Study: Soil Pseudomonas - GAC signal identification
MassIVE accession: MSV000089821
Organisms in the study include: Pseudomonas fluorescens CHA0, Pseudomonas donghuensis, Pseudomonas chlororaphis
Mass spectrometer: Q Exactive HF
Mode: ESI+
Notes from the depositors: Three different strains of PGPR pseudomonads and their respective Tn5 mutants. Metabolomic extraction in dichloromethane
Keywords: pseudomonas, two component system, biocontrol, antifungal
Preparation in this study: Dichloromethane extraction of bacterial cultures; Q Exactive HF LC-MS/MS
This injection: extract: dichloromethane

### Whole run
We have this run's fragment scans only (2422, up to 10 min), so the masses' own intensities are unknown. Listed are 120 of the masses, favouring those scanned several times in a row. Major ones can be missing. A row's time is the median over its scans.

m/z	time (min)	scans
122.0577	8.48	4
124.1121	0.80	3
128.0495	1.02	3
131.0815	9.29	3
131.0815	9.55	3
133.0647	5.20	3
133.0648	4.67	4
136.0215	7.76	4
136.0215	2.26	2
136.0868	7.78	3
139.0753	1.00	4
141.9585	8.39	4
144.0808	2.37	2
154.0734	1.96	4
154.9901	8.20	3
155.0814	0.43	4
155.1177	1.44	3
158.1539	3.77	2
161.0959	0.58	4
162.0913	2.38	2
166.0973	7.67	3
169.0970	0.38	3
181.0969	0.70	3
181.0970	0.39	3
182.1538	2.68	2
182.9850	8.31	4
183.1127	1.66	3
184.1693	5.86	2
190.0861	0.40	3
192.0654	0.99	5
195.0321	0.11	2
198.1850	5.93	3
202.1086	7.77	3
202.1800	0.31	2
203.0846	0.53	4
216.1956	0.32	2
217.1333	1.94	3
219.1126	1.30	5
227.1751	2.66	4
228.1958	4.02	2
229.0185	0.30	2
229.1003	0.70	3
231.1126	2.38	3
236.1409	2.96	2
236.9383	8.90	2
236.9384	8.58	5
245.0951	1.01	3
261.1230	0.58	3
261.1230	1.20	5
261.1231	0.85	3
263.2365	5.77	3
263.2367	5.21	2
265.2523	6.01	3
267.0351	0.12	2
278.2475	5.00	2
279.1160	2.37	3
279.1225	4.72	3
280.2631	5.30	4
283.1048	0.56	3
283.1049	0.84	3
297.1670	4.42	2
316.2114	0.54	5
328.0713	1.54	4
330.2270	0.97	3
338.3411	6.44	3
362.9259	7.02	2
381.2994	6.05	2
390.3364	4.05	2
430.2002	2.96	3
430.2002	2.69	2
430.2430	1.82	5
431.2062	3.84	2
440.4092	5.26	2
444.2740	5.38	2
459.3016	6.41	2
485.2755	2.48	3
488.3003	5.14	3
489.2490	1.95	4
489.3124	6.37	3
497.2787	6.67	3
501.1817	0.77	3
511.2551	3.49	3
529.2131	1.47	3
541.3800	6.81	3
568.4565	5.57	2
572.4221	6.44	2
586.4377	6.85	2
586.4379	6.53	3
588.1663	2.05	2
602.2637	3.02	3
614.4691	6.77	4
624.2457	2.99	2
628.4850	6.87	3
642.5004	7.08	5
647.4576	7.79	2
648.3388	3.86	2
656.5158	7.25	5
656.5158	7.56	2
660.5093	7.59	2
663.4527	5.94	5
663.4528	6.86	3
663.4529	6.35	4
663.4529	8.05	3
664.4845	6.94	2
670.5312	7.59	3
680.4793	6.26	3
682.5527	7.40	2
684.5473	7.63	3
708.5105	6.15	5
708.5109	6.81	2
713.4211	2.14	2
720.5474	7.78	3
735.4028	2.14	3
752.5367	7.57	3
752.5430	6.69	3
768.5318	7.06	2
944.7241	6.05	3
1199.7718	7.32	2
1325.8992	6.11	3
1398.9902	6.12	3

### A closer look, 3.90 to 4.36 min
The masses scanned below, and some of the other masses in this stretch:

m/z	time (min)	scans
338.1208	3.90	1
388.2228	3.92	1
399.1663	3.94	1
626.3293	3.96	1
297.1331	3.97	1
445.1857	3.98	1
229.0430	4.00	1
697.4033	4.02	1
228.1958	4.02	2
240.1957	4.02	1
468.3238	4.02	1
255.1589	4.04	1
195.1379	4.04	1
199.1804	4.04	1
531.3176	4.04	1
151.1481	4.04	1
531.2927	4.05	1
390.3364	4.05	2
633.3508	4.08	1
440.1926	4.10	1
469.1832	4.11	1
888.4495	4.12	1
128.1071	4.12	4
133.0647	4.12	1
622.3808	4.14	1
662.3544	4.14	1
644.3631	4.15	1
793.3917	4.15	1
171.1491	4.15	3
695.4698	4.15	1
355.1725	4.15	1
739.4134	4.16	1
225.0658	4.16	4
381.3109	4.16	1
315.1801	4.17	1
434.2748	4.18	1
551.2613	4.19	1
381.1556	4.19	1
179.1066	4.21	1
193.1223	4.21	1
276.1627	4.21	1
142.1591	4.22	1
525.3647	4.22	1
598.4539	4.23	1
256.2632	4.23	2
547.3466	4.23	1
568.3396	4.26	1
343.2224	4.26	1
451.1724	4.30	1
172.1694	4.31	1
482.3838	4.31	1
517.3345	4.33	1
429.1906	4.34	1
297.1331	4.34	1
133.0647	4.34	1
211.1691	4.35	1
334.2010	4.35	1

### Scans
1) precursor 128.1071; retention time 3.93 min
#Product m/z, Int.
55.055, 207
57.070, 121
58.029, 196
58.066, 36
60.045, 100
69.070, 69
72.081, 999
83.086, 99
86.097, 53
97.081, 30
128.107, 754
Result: Composition C7H14NO+; not identified further. (p = 0.97)

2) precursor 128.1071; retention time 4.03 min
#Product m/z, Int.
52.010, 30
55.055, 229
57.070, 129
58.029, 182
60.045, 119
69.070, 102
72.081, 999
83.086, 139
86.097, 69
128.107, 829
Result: Composition C7H14NO+; not identified further. (p = 0.97)

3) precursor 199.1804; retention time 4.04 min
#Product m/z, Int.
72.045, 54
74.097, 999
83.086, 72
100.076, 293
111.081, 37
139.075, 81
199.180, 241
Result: C11H23N2O+; most likely C11H22N2O as [M+H]+. No structure assigned. (p = 0.95). Likely class: Organic carbonic acids and derivatives.
Possible structures for C11H22N2O [M+H]+ (probability): 3-cyclohexyl-1,1-diethylurea, CCN(CC)C(=O)NC1CCCCC1 (20%) | other (80%)

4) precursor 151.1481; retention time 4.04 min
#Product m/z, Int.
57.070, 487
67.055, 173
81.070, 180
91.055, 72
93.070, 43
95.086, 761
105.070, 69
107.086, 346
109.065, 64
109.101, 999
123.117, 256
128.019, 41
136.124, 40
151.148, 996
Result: Composition C11H19+; not identified further. (p = 1.00)

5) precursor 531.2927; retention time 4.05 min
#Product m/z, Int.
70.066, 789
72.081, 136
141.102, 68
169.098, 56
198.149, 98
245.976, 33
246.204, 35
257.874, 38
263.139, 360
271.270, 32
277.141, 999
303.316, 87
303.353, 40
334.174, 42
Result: Small ions: 141.102 C7H13N2O+, 72.081 C4H10N+, 70.066 C4H8N+. Possible markers: 70.066 (proline immonium). Formula: undetermined. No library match.

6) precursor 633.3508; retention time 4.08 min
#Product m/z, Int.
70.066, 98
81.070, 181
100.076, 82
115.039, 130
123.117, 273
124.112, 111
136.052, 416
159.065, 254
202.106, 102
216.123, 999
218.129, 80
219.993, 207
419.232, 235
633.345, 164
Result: Small ions: 124.112 C8H14N+, 123.117 C9H15+, 115.039 C5H7O3+, 81.070 C6H9+, 70.066 C4H8N+. Formula: undetermined. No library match.

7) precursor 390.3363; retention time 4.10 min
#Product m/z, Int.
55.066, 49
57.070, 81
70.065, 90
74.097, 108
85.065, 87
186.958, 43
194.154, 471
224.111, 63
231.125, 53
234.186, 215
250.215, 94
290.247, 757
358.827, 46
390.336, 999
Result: C25H44NO2+; most likely C25H43NO2 as [M+H]+. No structure assigned. (p = 0.92)

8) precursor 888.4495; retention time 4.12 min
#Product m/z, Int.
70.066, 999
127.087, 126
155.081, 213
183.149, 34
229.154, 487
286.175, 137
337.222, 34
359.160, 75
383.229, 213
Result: Small ions: 155.081 C7H11N2O2+, 127.087 C6H11N2O+, 70.066 C4H8N+. Possible markers: 70.066 (proline immonium). Formula: undetermined. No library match.

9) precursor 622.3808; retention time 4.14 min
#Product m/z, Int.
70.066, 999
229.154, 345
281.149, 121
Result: Composition C31H52N5O8+; not identified further. Another ion of the same compound would help confirm this. (p = 0.95)

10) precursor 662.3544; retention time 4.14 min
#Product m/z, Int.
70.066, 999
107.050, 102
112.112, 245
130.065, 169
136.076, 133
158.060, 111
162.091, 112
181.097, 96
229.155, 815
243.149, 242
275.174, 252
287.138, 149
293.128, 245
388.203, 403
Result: Small ions: 136.076 C8H10NO+, 130.065 C9H8N+, 112.112 C7H14N+, 107.050 C7H7O+, 70.066 C4H8N+. Possible markers: 130.065 (indole methylene), 70.066 (proline immonium). Formula: undetermined. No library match.

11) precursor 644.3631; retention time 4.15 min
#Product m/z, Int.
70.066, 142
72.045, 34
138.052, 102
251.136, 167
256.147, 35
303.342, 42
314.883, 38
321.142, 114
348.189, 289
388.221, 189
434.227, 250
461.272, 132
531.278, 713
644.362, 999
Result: C31H51N5NaO8+; most likely C31H51N5O8 as [M+Na]+. No structure assigned. (p = 0.92)

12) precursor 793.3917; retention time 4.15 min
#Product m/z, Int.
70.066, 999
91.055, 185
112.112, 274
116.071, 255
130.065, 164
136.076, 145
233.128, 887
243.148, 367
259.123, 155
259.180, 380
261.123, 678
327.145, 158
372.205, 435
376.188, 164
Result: Small ions: 130.065 C9H8N+, 116.071 C5H10NO2+, 112.112 C7H14N+, 91.055 C7H7+, 70.066 C4H8N+. Possible markers: 130.065 (indole methylene), 91.055 (benzyl or tropylium), 70.066 (proline immonium). Formula: undetermined. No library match.

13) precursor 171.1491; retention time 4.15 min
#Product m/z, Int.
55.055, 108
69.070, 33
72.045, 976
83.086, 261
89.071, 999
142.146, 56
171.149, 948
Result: C9H19N2O+; most likely C9H18N2O as [M+H]+. No structure assigned. (p = 0.90).
Possible structures for C9H18N2O [M+H]+ (probability): 3-Cyclohexyl-1,1-dimethylurea, CN(C)C(=O)NC1CCCCC1 (28%) | other (72%)

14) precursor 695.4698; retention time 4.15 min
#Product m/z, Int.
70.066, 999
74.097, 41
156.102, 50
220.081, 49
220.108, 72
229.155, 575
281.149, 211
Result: Small ions: 156.102 C8H14NO2+, 70.066 C4H8N+. Possible markers: 70.066 (proline immonium). Formula: undetermined. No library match.

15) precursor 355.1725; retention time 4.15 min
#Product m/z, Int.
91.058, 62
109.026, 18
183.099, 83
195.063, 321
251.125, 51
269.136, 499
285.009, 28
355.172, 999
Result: C16H28NaO7+; most likely C16H28O7 as [M+Na]+. No structure assigned. (p = 0.97).
Possible structures for C16H28O7 [M+Na]+ (probability): CCCCCC(O)CC(=O)OC(C)CC(=O)OC(C)CC(=O)O (in silico) (13%) | other (87%)

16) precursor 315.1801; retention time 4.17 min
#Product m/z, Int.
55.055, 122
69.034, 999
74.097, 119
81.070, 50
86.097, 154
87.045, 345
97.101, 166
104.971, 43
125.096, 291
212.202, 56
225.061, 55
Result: Small ions: 125.096 C8H13O+, 97.101 C7H13+, 87.045 C4H7O2+, 86.097 C5H12N+, 55.055 C4H7+. Possible markers: 86.097 (leucine or isoleucine immonium). Formula: undetermined. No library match.

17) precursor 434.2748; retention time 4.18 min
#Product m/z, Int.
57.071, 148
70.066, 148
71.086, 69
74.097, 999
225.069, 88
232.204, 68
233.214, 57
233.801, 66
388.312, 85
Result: Small ions: 74.097 C4H12N+, 71.086 C5H11+. Tentative formulas, best first: C21H40NO8+, score 0.31. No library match.

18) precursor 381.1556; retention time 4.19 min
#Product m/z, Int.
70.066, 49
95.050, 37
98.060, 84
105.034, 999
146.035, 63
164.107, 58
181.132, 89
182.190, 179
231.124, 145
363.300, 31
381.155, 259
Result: Ion formula probably C20H21N4O4+. (p = 0.64).
Possible structures for C20H20N4O4 [M+H]+ (probability): CCC(C)C(C(=O)O)N(C(=O)c1ccccc1)C(=O)c1cccc(N=[N+]=[N-])c1 (in silico) (12%) | other (88%)

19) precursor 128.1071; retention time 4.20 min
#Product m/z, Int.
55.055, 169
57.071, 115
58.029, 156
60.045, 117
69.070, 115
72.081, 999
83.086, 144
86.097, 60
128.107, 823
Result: Composition C7H14NO+; not identified further. (p = 0.97)

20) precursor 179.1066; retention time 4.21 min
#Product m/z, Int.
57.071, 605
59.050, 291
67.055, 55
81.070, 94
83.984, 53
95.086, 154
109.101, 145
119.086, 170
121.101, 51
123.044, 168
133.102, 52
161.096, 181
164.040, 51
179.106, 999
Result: Composition C11H15O2+; not identified further. Possibly formed in the source. (p = 1.00)

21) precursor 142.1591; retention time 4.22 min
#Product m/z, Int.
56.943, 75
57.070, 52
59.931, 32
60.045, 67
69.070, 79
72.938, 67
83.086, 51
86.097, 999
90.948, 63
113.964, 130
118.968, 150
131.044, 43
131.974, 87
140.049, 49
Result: Composition C9H20N+; not identified further. (p = 1.00)

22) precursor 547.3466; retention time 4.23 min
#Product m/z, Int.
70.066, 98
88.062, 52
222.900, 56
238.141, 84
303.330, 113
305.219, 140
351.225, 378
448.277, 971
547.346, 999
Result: Composition C27H48N4NaO6+; not identified further. Another ion of the same compound would help confirm this.

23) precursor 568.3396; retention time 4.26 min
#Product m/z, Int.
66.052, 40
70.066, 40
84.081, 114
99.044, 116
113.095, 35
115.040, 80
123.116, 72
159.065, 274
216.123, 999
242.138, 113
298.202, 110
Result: Small ions: 159.065 C7H11O4+, 115.040 C5H7O3+, 99.044 C5H7O2+, 84.081 C5H10N+. Formula: undetermined. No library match.

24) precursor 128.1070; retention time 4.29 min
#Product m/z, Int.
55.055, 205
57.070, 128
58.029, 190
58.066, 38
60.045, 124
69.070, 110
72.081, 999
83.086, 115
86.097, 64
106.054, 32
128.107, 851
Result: Composition C7H14NO+; not identified further. (p = 0.97)

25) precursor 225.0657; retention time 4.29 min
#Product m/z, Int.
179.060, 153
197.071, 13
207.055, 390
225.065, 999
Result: Neutral losses: H2O to 207.055, CH2O2 to 179.060. [M+H]+ of C13H8N2O2, probably phenazine-1-carboxylic acid, O=C(O)c1cccc2nc3ccccc3nc12. (p = 0.90). Likely class: Diazanaphthalenes.
Possible structures for C13H8N2O2 [M+H]+ (probability): phenazine-1-carboxylic acid, O=C(O)c1cccc2nc3ccccc3nc12 (90%) | other (10%)

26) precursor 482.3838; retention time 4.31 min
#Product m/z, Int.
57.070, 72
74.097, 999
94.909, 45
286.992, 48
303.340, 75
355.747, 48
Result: Small ions: 74.097 C4H12N+. Tentative formulas, best first: C28H52NO5+, score 0.45. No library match.

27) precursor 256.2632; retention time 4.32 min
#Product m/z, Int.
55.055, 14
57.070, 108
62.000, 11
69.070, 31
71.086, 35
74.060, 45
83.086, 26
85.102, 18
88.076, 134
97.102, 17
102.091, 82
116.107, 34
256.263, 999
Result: Neutral formula C16H33NO ([M+H]+); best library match Palmitamide, SMILES C(CCCCCC)CCCCCCCCC(N)=O. Lipid shorthand: FA 16:0 amide. The spectrum does not place double bonds or branches.

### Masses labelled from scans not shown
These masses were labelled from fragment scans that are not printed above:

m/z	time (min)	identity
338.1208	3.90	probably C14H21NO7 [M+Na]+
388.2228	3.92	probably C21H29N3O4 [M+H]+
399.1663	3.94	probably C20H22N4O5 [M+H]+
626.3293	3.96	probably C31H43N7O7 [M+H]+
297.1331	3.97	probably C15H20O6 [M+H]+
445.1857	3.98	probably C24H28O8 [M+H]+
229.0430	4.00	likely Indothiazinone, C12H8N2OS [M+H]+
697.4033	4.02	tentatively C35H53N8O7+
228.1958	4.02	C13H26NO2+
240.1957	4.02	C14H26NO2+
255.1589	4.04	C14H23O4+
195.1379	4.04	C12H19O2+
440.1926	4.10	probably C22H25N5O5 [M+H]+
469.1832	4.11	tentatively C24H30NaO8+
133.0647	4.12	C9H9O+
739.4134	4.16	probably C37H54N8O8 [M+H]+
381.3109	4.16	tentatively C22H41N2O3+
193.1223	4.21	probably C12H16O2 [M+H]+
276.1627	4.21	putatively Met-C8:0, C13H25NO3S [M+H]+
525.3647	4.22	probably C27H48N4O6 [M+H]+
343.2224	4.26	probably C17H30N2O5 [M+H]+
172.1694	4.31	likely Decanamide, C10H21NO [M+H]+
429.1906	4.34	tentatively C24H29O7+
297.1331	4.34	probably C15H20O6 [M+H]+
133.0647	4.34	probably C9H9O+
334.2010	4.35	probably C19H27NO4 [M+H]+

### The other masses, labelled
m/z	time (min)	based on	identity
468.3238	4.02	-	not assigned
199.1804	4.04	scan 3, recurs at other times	probably C11H22N2O [M+H]+ (perhaps background, or a peak's tail)
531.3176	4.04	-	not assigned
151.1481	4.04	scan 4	C11H19+
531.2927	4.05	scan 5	not assigned
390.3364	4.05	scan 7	probably C25H43NO2 [M+H]+
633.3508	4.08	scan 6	not assigned
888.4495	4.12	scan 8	not assigned
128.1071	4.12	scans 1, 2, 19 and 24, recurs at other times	C7H14NO+ (perhaps background, or a peak's tail)
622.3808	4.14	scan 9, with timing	probably [M+H]+ of the molecule that gives 644.3631 (C31H51N5O8)
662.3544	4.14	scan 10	not assigned
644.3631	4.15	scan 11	probably C31H51N5O8 [M+Na]+
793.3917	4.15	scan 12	not assigned
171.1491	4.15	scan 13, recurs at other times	probably C9H18N2O [M+H]+ (perhaps background, or a peak's tail)
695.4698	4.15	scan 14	not assigned
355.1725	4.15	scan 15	probably C16H28O7 [M+Na]+
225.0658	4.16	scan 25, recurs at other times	likely phenazine-1-carboxylic acid, C13H8N2O2 [M+H]+ (perhaps background, or a peak's tail)
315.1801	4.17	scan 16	not assigned
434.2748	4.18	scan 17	not assigned
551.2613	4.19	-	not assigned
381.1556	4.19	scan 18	tentatively C20H21N4O4+
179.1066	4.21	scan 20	C11H15O2+
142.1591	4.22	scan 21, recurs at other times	C9H20N+ (perhaps background, or a peak's tail)
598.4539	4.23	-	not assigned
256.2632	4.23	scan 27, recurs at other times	putatively Palmitamide or an isomer, C16H33NO [M+H]+, usually a lab contaminant (perhaps background, or a peak's tail)
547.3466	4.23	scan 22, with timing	probably [M+Na]+ of the molecule that gives 525.3647 (C27H48N4O6)
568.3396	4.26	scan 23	not assigned
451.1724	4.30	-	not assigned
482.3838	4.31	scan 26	not assigned
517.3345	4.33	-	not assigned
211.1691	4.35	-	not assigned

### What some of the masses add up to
- At 4.15 min, 2 masses probably come from one molecule, C31H51N5O8: 644.3631 [M+Na]+ and 622.3808 [M+H]+.
- At 4.22 min, 2 masses probably come from one molecule, C27H48N4O6: 525.3647 [M+H]+ and 547.3466 [M+Na]+.